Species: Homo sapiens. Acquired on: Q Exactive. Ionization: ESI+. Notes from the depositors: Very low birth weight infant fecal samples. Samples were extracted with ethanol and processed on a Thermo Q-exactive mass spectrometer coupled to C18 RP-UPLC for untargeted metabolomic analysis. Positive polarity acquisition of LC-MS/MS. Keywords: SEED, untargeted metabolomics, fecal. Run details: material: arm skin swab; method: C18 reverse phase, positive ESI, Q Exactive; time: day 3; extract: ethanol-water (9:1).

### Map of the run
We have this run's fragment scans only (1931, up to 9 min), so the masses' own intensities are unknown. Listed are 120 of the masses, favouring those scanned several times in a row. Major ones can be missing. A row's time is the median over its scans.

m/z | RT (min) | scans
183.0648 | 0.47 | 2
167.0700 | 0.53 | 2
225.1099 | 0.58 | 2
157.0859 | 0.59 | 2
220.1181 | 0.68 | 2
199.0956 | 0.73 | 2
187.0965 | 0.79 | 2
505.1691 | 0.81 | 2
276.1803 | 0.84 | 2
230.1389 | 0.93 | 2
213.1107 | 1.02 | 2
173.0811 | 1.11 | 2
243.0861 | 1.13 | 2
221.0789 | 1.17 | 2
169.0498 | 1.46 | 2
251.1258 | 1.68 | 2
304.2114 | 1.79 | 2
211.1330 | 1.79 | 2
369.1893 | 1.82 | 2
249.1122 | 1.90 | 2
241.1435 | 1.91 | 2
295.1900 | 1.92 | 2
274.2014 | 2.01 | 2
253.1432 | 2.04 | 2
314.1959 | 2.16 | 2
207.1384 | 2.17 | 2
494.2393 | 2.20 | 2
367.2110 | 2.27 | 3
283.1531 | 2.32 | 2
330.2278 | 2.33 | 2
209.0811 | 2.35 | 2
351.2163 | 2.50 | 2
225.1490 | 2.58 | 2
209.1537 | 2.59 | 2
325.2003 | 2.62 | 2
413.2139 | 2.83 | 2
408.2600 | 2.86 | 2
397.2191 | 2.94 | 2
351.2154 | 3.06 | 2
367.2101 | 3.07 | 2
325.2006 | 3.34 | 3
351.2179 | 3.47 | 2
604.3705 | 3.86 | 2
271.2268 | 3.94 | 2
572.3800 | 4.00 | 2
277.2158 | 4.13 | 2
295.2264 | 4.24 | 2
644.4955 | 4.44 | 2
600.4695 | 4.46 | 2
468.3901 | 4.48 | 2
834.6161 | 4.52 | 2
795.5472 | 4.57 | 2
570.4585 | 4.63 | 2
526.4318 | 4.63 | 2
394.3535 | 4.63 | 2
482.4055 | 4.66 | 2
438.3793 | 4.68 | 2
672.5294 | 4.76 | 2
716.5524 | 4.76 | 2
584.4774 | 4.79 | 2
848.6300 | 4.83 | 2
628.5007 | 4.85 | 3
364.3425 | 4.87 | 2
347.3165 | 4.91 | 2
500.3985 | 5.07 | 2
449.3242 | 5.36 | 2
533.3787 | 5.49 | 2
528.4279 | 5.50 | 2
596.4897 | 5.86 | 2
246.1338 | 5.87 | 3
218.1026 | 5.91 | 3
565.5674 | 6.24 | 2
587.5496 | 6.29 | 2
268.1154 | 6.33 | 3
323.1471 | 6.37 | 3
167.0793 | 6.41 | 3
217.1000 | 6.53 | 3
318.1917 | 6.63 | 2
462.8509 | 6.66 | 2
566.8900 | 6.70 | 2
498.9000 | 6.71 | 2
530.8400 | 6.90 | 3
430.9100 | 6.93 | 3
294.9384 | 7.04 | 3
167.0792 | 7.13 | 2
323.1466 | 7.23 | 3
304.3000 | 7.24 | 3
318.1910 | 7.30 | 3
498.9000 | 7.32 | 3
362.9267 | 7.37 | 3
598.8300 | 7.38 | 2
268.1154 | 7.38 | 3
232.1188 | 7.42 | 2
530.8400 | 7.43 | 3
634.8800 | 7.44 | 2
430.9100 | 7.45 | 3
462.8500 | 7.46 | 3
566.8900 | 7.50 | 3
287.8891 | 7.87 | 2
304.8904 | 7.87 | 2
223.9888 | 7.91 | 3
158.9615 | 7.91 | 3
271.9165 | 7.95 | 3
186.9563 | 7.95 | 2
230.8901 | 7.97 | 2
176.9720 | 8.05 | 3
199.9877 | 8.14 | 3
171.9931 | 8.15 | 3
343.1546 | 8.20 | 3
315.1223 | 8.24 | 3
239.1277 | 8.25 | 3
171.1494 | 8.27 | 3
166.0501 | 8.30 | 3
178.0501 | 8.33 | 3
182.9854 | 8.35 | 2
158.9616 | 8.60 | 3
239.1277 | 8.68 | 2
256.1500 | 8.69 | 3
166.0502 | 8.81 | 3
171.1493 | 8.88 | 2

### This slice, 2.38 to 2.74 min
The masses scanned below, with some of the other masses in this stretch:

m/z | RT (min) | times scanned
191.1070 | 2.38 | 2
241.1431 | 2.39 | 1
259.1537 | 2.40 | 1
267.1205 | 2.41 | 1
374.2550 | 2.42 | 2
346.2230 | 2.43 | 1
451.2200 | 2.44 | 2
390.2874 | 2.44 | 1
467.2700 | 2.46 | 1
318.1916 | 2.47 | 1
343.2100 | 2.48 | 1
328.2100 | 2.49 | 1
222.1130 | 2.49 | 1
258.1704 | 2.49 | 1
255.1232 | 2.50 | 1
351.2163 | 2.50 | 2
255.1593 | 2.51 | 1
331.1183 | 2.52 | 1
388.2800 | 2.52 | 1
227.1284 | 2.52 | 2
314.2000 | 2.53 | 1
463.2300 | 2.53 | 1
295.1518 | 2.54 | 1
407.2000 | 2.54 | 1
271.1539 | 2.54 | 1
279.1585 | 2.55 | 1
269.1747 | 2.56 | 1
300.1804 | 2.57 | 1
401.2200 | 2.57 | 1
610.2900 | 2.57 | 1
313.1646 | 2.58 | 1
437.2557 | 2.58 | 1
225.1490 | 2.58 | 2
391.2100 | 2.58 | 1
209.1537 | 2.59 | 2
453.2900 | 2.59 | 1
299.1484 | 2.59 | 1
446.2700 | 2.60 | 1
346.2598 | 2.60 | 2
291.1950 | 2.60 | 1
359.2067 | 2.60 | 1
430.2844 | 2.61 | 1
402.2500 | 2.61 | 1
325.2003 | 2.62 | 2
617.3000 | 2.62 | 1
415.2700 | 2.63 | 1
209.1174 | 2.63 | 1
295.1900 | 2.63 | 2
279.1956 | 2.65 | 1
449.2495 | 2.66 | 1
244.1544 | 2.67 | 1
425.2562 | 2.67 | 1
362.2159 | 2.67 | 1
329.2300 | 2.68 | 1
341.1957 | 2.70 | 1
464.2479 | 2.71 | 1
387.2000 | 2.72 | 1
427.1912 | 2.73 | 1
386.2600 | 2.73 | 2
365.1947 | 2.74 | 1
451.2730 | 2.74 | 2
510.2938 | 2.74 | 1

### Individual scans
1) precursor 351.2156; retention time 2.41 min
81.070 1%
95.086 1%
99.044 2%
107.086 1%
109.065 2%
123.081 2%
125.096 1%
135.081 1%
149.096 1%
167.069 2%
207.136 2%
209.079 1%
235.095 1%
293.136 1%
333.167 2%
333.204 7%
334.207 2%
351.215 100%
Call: C18H32NaO5+; most likely C18H32O5 as [M+Na]+. No structure assigned. A better scan would help confirm this. (p = 0.90).
Assigned peaks:
- 351.215 precursor
- 333.204 C18H30NaO4+
- 293.136 C14H22NaO5+
- 235.095 C11H16NaO4+
- 209.079 C9H14NaO4+
- 207.136 C11H20NaO2+
- 167.069 C7H12NaO3+
- 149.096 C10H13O+
- 109.065 C7H9O+
- 107.086 C8H11+
- 99.044 C5H7O2+
- 95.086 C7H11+
- 81.070 C6H9+

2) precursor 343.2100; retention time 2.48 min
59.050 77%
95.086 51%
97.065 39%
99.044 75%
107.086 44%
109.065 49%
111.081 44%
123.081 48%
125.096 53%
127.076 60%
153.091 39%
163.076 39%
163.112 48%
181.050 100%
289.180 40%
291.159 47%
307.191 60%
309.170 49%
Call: C18H31O6+; most likely C18H30O6 as [M+H]+. No structure assigned. (p = 0.79).
Assigned peaks:
- 309.170 C17H25O5+
- 307.191 C18H27O4+
- 291.159 C17H23O4+
- 289.180 C18H25O3+
- 181.050 C9H9O4+
- 163.112 C11H15O+
- 163.076 C10H11O2+
- 153.091 C9H13O2+
- 127.076 C7H11O2+
- 111.081 C7H11O+
- 109.065 C7H9O+
- 107.086 C8H11+
- 99.044 C5H7O2+
- 97.065 C6H9O+
- 95.086 C7H11+
- 59.050 C3H7O+

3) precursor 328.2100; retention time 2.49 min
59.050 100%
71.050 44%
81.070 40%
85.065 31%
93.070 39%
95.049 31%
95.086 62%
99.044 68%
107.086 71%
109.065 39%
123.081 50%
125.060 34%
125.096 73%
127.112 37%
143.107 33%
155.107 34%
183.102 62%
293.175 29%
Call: Best ion formula, uncertain: C17H30NO5+. Another ion of the same compound would help confirm this. (p = 0.66).
Assigned peaks:
- 293.175 C17H25O4+
- 183.102 C10H15O3+
- 155.107 C9H15O2+
- 143.107 C8H15O2+
- 127.112 C8H15O+
- 125.060 C7H9O2+
- 109.065 C7H9O+
- 107.086 C8H11+
- 99.044 C5H7O2+
- 95.086 C7H11+
- 95.049 C6H7O+
- 93.070 C7H9+
- 85.065 C5H9O+
- 81.070 C6H9+
- 71.050 C4H7O+
- 59.050 C3H7O+

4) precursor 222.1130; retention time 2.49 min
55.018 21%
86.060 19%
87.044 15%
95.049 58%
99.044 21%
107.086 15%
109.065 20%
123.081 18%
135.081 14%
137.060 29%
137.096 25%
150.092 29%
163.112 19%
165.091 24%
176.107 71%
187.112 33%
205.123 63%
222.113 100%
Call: C12H16NO3+; most likely C12H15NO3 as [M+H]+. No structure assigned. (p = 0.78).
Candidates for C12H15NO3 [M+H]+, with the chance of each:
- Metaxalone, Cc1cc(C)cc(OCC2CN=C(O)O2)c1 6%
- Uncinine, CC(C)=C1C=C(CN2CCCC2=O)C(=O)O1 5%
- something else 89%
Assigned peaks:
- 222.113 precursor
- 176.107 C11H14NO+
- 165.091 C10H13O2+
- 163.112 C11H15O+
- 150.092 C9H12NO+
- 137.096 C9H13O+
- 137.060 C8H9O2+
- 109.065 C7H9O+
- 107.086 C8H11+
- 99.044 C5H7O2+
- 95.049 C6H7O+
- 87.044 C4H7O2+
- 86.060 C4H8NO+
- 55.018 C3H3O+

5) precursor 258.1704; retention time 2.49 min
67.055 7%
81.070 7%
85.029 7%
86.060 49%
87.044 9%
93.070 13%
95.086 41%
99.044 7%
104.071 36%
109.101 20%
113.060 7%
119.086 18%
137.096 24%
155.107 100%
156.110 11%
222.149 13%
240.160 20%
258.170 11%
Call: C13H24NO4+; most likely C13H23NO4 as [M+H]+. No structure assigned. (p = 0.88).
Assigned peaks:
- 258.170 precursor
- 240.160 C13H22NO3+
- 222.149 C13H20NO2+
- 155.107 C9H15O2+
- 137.096 C9H13O+
- 119.086 C9H11+
- 113.060 C6H9O2+
- 109.101 C8H13+
- 104.071 C4H10NO2+
- 99.044 C5H7O2+
- 95.086 C7H11+
- 93.070 C7H9+
- 87.044 C4H7O2+
- 86.060 C4H8NO+
- 85.029 C4H5O2+
- 81.070 C6H9+
- 67.055 C5H7+

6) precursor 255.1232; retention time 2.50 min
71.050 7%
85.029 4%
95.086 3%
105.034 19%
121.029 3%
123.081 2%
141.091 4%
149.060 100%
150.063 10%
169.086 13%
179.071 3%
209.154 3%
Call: Tentatively 2-[2-(2-hydroxyethoxy)ethoxy]ethyl benzoate, O=C(OCCOCCOCCO)c1ccccc1 (C13H18O5, [M+H]+). (p = 0.62). Likely class: Benzene and substituted derivatives.
Candidates for C13H18O5 [M+H]+, with the chance of each:
- 2-[2-(2-hydroxyethoxy)ethoxy]ethyl benzoate, O=C(OCCOCCOCCO)c1ccccc1 62%
- something else 38%
Assigned peaks:
- 169.086 C9H13O3+
- 149.060 C9H9O2+
- 141.091 C8H13O2+
- 105.034 C7H5O+
- 85.029 C4H5O2+
- 71.050 C4H7O+

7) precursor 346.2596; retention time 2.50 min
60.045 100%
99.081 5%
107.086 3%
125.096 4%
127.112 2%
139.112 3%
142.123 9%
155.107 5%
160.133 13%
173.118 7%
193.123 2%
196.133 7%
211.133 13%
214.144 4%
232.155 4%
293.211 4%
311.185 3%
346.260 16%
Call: Best ion formula, uncertain: C18H36NO5+. A better scan would help confirm this. (p = 0.75).
Assigned peaks:
- 346.260 precursor
- 293.211 C18H29O3+
- 173.118 C9H17O3+
- 160.133 C8H18NO2+
- 155.107 C9H15O2+
- 99.081 C6H11O+

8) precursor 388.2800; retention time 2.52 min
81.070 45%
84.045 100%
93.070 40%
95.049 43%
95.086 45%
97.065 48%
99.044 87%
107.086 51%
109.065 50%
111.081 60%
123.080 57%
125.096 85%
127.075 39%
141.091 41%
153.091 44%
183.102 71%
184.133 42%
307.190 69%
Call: Low-mass fragments fit 107.086 C8H11+, 95.086 C7H11+, 93.070 C7H9+, 84.045 C4H6NO+, 81.070 C6H9+. Formula candidates: C19H38N3O5+, score 0.29.

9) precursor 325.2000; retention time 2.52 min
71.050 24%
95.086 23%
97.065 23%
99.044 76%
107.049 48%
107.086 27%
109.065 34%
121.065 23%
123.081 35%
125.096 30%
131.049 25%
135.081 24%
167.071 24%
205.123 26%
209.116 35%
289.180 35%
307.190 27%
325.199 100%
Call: Composition C18H29O5+; not identified further. A better scan would help confirm this. (p = 0.91).
Assigned peaks:
- 325.199 precursor
- 307.190 C18H27O4+
- 289.180 C18H25O3+
- 205.123 C13H17O2+
- 167.071 C9H11O3+
- 131.049 C9H7O+
- 121.065 C8H9O+
- 109.065 C7H9O+
- 107.086 C8H11+
- 107.049 C7H7O+
- 99.044 C5H7O2+
- 97.065 C6H9O+
- 95.086 C7H11+
- 71.050 C4H7O+

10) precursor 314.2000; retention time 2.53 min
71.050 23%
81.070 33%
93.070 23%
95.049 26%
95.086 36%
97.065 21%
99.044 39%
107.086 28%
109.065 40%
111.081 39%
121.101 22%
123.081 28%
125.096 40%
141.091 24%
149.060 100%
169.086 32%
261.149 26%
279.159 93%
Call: Low-mass fragments fit 107.086 C8H11+, 95.086 C7H11+, 93.070 C7H9+, 81.070 C6H9+.

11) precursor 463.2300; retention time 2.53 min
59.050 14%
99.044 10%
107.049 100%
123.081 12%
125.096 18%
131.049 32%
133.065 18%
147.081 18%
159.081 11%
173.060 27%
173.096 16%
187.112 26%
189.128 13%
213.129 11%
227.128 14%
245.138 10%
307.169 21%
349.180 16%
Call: Best ion formula, uncertain: C25H35O8+. A better scan would help confirm this. (p = 0.80).
Assigned peaks:
- 349.180 C23H25O3+
- 245.138 C12H21O5+
- 227.128 C12H19O4+
- 213.129 C15H17O+
- 189.128 C13H17O+
- 187.112 C13H15O+
- 173.096 C12H13O+
- 173.060 C11H9O2+
- 159.081 C11H11O+
- 147.081 C10H11O+
- 133.065 C9H9O+
- 131.049 C9H7O+
- 107.049 C7H7O+
- 99.044 C5H7O2+
- 59.050 C3H7O+

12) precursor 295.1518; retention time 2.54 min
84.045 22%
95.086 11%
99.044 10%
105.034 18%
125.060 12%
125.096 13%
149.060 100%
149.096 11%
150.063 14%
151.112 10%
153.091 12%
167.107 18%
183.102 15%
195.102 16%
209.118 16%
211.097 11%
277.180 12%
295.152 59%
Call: C16H23O5+; most likely C16H22O5 as [M+H]+. No structure assigned. (p = 0.80). Likely class: Benzene and substituted derivatives.
Candidates for C16H22O5 [M+H]+, with the chance of each:
- 2-[2-(2-prop-2-enoxyethoxy)ethoxy]ethyl benzoate, C=CCOCCOCCOCCOC(=O)c1ccccc1 11%
- something else 89%
Assigned peaks:
- 295.152 precursor
- 211.097 C11H15O4+
- 209.118 C12H17O3+
- 195.102 C11H15O3+
- 183.102 C10H15O3+
- 167.107 C10H15O2+
- 153.091 C9H13O2+
- 151.112 C10H15O+
- 149.096 C10H13O+
- 149.060 C9H9O2+
- 125.060 C7H9O2+
- 105.034 C7H5O+
- 99.044 C5H7O2+
- 95.086 C7H11+

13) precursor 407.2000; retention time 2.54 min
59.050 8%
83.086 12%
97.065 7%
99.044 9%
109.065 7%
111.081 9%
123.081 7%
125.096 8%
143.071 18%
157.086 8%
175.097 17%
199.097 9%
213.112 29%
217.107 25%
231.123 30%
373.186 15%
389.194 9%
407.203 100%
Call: Best ion formula, uncertain: C16H28N6NaO5+. This spectrum alone may not be enough to confirm it. (p = 0.50).
Assigned peaks:
- 407.203 precursor
- 389.194 C16H26N6NaO4+
- 157.086 C8H13O3+
- 143.071 C7H11O3+
- 111.081 C7H11O+
- 109.065 C7H9O+
- 99.044 C5H7O2+
- 97.065 C6H9O+
- 83.086 C6H11+
- 59.050 C3H7O+

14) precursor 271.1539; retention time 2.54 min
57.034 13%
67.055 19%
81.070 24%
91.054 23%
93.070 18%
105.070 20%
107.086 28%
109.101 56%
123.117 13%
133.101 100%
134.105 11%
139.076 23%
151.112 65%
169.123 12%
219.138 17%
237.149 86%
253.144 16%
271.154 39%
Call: Best ion formula, uncertain: C14H23O5+. A better scan would help confirm this. (p = 0.70).
Assigned peaks:
- 271.154 precursor
- 253.144 C14H21O4+
- 169.123 C10H17O2+
- 151.112 C10H15O+
- 139.076 C8H11O2+
- 133.101 C10H13+
- 123.117 C9H15+
- 109.101 C8H13+
- 107.086 C8H11+
- 105.070 C8H9+
- 93.070 C7H9+
- 91.054 C7H7+
- 81.070 C6H9+
- 67.055 C5H7+
- 57.034 C3H5O+

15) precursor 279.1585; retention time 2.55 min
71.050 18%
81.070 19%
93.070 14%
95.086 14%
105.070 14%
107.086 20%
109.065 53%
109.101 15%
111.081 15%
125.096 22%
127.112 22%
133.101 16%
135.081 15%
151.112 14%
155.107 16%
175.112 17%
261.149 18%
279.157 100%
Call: Composition C16H23O4+; not identified further. A better scan would help confirm this. (p = 0.94).
Assigned peaks:
- 279.157 precursor
- 261.149 C16H21O3+
- 175.112 C12H15O+
- 155.107 C9H15O2+
- 151.112 C10H15O+
- 133.101 C10H13+
- 127.112 C8H15O+
- 111.081 C7H11O+
- 109.101 C8H13+
- 109.065 C7H9O+
- 107.086 C8H11+
- 105.070 C8H9+
- 95.086 C7H11+
- 93.070 C7H9+
- 81.070 C6H9+
- 71.050 C4H7O+

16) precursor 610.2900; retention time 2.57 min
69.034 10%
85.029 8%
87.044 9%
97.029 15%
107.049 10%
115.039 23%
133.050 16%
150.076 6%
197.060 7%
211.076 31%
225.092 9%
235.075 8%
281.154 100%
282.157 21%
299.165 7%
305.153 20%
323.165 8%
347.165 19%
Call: Tentatively Aceroside III, OCC1(O)COC(OCC2OC(OC3CCCCc4ccc(O)c(c4)Oc4ccc(cc4)CC3)C(O)C(O)C2O)C1O or a related isomer (C30H40O12, [M+NH4]+). (p = 0.52).
Candidates for C30H40O12 [M+NH4]+, with the chance of each:
- Aceroside III, OCC1(O)COC(OCC2OC(OC3CCCCc4ccc(O)c(c4)Oc4ccc(cc4)CC3)C(O)C(O)C2O)C1O 34%
- OCC1(O)COC(OCC2OC(OC3CCCCc4ccc(O)c(c4)Oc4cccc(c4)CC3)C(O)C(O)C2O)C1O 13%
- something else 53%
Assigned peaks:
- 323.165 C21H23O3+
- 305.153 C21H21O2+
- 299.165 C19H23O3+
- 281.154 C19H21O2+
- 235.075 C16H11O2+
- 225.092 C15H13O2+
- 211.076 C14H11O2+
- 197.060 C13H9O2+
- 150.076 C5H12NO4+
- 133.050 C5H9O4+
- 115.039 C5H7O3+
- 107.049 C7H7O+
- 97.029 C5H5O2+
- 87.044 C4H7O2+
- 85.029 C4H5O2+
- 69.034 C4H5O+

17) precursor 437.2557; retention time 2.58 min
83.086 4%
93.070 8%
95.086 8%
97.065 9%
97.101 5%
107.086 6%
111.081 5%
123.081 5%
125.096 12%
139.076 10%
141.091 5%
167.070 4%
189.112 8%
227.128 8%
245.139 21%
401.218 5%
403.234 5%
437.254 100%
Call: Best ion formula, uncertain: C24H38NO4S+. What was isolated is the M+1 isotope of that ion. (p = 0.68)

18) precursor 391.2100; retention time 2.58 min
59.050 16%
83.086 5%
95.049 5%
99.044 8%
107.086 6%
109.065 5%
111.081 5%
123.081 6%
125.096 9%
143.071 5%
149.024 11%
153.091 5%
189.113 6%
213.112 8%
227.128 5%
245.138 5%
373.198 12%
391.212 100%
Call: Best ion formula, uncertain: C22H31O6+. A better scan would help confirm this. (p = 0.71).
Assigned peaks:
- 391.212 precursor
- 245.138 C12H21O5+
- 227.128 C12H19O4+
- 213.112 C11H17O4+
- 189.113 C9H17O4+
- 153.091 C9H13O2+
- 149.024 C8H5O3+
- 143.071 C7H11O3+
- 111.081 C7H11O+
- 109.065 C7H9O+
- 107.086 C8H11+
- 99.044 C5H7O2+
- 95.049 C6H7O+
- 83.086 C6H11+
- 59.050 C3H7O+

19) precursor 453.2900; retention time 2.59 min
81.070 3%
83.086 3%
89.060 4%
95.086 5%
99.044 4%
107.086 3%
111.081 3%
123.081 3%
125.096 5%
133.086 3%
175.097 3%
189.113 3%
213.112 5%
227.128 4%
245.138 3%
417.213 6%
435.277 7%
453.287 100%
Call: Low-mass fragments fit 107.086 C8H11+, 95.086 C7H11+, 89.060 C4H9O2+, 83.086 C6H11+, 81.070 C6H9+.

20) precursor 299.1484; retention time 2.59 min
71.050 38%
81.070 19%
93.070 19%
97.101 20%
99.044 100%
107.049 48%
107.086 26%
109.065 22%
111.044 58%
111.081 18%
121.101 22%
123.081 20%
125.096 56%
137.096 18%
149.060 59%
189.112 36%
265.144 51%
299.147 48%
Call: C15H23O6+; most likely C15H22O6 as [M+H]+. No structure assigned. (p = 0.75).
Assigned peaks:
- 299.147 precursor
- 189.112 C9H17O4+
- 149.060 C9H9O2+
- 137.096 C9H13O+
- 111.081 C7H11O+
- 111.044 C6H7O2+
- 109.065 C7H9O+
- 107.086 C8H11+
- 107.049 C7H7O+
- 99.044 C5H7O2+
- 97.101 C7H13+
- 93.070 C7H9+
- 81.070 C6H9+
- 71.050 C4H7O+

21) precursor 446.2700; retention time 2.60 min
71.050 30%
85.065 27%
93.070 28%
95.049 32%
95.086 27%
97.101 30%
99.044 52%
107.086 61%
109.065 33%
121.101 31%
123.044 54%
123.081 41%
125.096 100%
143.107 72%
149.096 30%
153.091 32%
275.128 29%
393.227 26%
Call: Low-mass fragments fit 107.086 C8H11+, 97.101 C7H13+, 95.086 C7H11+, 93.070 C7H9+. Formula candidates: C29H36NO3+, score 0.38.

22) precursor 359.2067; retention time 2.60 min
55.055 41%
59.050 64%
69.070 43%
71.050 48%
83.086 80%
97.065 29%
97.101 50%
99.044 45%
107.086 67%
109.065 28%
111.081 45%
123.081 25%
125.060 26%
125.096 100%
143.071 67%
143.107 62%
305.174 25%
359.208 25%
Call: C18H31O7+; most likely C18H30O7 as [M+H]+. No structure assigned. (p = 0.79).
Assigned peaks:
- 359.208 precursor
- 305.174 C18H25O4+
- 143.107 C8H15O2+
- 143.071 C7H11O3+
- 125.060 C7H9O2+
- 111.081 C7H11O+
- 109.065 C7H9O+
- 107.086 C8H11+
- 99.044 C5H7O2+
- 97.101 C7H13+
- 97.065 C6H9O+
- 83.086 C6H11+
- 71.050 C4H7O+
- 69.070 C5H9+
- 59.050 C3H7O+
- 55.055 C4H7+

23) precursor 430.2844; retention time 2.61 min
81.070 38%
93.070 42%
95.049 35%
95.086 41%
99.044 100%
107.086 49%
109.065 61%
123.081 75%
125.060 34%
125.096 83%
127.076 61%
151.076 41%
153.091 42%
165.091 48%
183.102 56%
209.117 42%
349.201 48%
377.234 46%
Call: Low-mass fragments fit 107.086 C8H11+, 95.086 C7H11+, 93.070 C7H9+, 81.070 C6H9+.

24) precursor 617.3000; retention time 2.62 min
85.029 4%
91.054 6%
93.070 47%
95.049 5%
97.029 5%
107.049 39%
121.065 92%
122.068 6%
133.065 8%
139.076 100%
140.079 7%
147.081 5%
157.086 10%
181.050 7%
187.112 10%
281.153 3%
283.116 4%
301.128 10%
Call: Best ion formula, uncertain: C33H45O11+. (p = 0.79).
Assigned peaks:
- 301.128 C14H21O7+
- 187.112 C13H15O+
- 181.050 C9H9O4+
- 157.086 C8H13O3+
- 147.081 C10H11O+
- 139.076 C8H11O2+
- 133.065 C9H9O+
- 121.065 C8H9O+
- 107.049 C7H7O+
- 97.029 C5H5O2+
- 95.049 C6H7O+
- 93.070 C7H9+
- 91.054 C7H7+

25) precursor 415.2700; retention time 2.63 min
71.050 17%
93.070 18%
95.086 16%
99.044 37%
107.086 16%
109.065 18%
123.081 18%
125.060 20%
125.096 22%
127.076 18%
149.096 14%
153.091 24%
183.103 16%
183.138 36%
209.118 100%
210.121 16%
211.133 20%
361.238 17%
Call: Neutral losses: 3 H2O to 361.238. Formula candidates: C22H39O7+, score 0.58; C23H35N4O3+, score 0.09. Top candidate: [M+H]+ of C22H38O7. Under C22H39O7+: fragments: 361.238 C22H33O4+, 211.133 C12H19O3+, 209.118 C12H17O3+, 183.138 C11H19O2+, 183.103 C10H15O3+, 153.091 C9H13O2+, 149.096 C10H13O+, 127.076 C7H11O2+, 125.060 C7H9O2+, 109.065 C7H9O+, 107.086 C8H11+, 99.044 C5H7O2+, 95.086 C7H11+, 93.070 C7H9+, 71.050 C4H7O+.

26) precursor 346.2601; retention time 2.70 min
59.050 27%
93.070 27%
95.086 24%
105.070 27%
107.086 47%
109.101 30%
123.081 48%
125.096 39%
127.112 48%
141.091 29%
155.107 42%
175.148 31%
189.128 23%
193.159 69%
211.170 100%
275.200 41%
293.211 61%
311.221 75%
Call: C18H36NO5+; most likely C18H32O5 as [M+NH4]+. No structure assigned. (p = 0.92).
Assigned peaks:
- 311.221 C18H31O4+
- 293.211 C18H29O3+
- 275.200 C18H27O2+
- 211.170 C13H23O2+
- 189.128 C13H17O+
- 175.148 C13H19+
- 155.107 C9H15O2+
- 141.091 C8H13O2+
- 127.112 C8H15O+
- 109.101 C8H13+
- 107.086 C8H11+
- 105.070 C8H9+
- 95.086 C7H11+
- 93.070 C7H9+
- 59.050 C3H7O+

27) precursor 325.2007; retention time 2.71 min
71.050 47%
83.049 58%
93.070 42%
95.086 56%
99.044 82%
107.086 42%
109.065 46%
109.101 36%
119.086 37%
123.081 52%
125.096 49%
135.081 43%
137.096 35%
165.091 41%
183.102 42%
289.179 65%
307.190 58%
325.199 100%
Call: Composition C18H29O5+; not identified further. (p = 1.00).
Assigned peaks:
- 325.199 precursor
- 307.190 C18H27O4+
- 289.179 C18H25O3+
- 183.102 C10H15O3+
- 165.091 C10H13O2+
- 137.096 C9H13O+
- 119.086 C9H11+
- 109.101 C8H13+
- 109.065 C7H9O+
- 107.086 C8H11+
- 99.044 C5H7O2+
- 95.086 C7H11+
- 93.070 C7H9+
- 83.049 C5H7O+
- 71.050 C4H7O+

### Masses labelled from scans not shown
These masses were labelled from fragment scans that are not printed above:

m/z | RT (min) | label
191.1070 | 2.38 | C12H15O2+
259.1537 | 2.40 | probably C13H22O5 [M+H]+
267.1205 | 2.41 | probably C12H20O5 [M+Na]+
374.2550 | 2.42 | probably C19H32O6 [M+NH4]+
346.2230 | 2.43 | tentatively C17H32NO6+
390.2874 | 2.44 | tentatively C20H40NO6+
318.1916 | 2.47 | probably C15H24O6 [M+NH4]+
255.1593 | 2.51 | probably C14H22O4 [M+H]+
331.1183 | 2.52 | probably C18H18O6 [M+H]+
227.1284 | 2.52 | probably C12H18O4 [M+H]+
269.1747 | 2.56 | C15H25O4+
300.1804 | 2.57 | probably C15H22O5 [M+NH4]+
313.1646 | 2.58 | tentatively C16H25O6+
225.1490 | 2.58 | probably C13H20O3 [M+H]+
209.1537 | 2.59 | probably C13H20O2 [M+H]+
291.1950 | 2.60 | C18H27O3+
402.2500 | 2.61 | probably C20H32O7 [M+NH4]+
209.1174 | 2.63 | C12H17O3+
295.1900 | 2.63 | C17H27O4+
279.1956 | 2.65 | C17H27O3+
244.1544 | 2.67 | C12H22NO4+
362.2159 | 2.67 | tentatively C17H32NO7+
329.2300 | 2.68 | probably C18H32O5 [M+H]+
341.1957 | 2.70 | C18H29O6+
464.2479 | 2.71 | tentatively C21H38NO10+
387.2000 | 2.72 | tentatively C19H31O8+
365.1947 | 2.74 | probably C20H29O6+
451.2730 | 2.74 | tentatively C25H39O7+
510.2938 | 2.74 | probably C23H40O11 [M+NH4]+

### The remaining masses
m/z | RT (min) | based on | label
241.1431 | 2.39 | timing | probably [M+H-H2O]+ of the molecule that gives 259.1537 (C13H22O5)
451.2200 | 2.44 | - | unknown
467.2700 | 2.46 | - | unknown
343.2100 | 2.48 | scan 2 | probably C18H30O6 [M+H]+
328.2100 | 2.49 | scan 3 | tentatively C17H30NO5+
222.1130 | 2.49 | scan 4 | probably C12H15NO3 [M+H]+
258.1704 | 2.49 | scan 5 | probably C13H23NO4 [M+H]+
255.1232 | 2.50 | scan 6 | tentatively 2-[2-(2-hydroxyethoxy)ethoxy]ethyl benzoate, C13H18O5 [M+H]+, usually a lab contaminant
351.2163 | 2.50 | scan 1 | probably C18H32O5 [M+Na]+
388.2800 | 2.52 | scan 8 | unknown
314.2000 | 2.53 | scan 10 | unknown
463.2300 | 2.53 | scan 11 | tentatively C25H35O8+
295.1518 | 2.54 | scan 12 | probably C16H22O5 [M+H]+
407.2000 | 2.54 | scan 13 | tentatively C16H28N6NaO5+
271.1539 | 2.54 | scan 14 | tentatively C14H23O5+
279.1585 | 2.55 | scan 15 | probably C16H23O4+
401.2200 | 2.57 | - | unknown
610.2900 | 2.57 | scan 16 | tentatively Aceroside III or an isomer, C30H40O12 [M+NH4]+
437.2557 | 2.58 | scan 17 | perhaps an isotope peak of C24H38NO4S+
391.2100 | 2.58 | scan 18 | tentatively C22H31O6+
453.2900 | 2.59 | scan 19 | unknown
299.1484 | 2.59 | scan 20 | probably C15H22O6 [M+H]+
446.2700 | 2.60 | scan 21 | unknown
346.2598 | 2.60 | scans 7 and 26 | probably C18H32O5 [M+NH4]+
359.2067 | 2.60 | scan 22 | probably C18H30O7 [M+H]+
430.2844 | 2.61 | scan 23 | unknown
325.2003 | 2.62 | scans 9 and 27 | probably C18H29O5+
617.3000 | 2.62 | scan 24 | tentatively C33H45O11+
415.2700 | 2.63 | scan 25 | unknown
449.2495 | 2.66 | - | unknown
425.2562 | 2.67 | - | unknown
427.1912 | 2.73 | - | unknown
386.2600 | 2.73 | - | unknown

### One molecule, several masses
- At 2.40 min, 2 masses probably come from one molecule, C13H22O5: 259.1537 [M+H]+ and 241.1431 [M+H-H2O]+.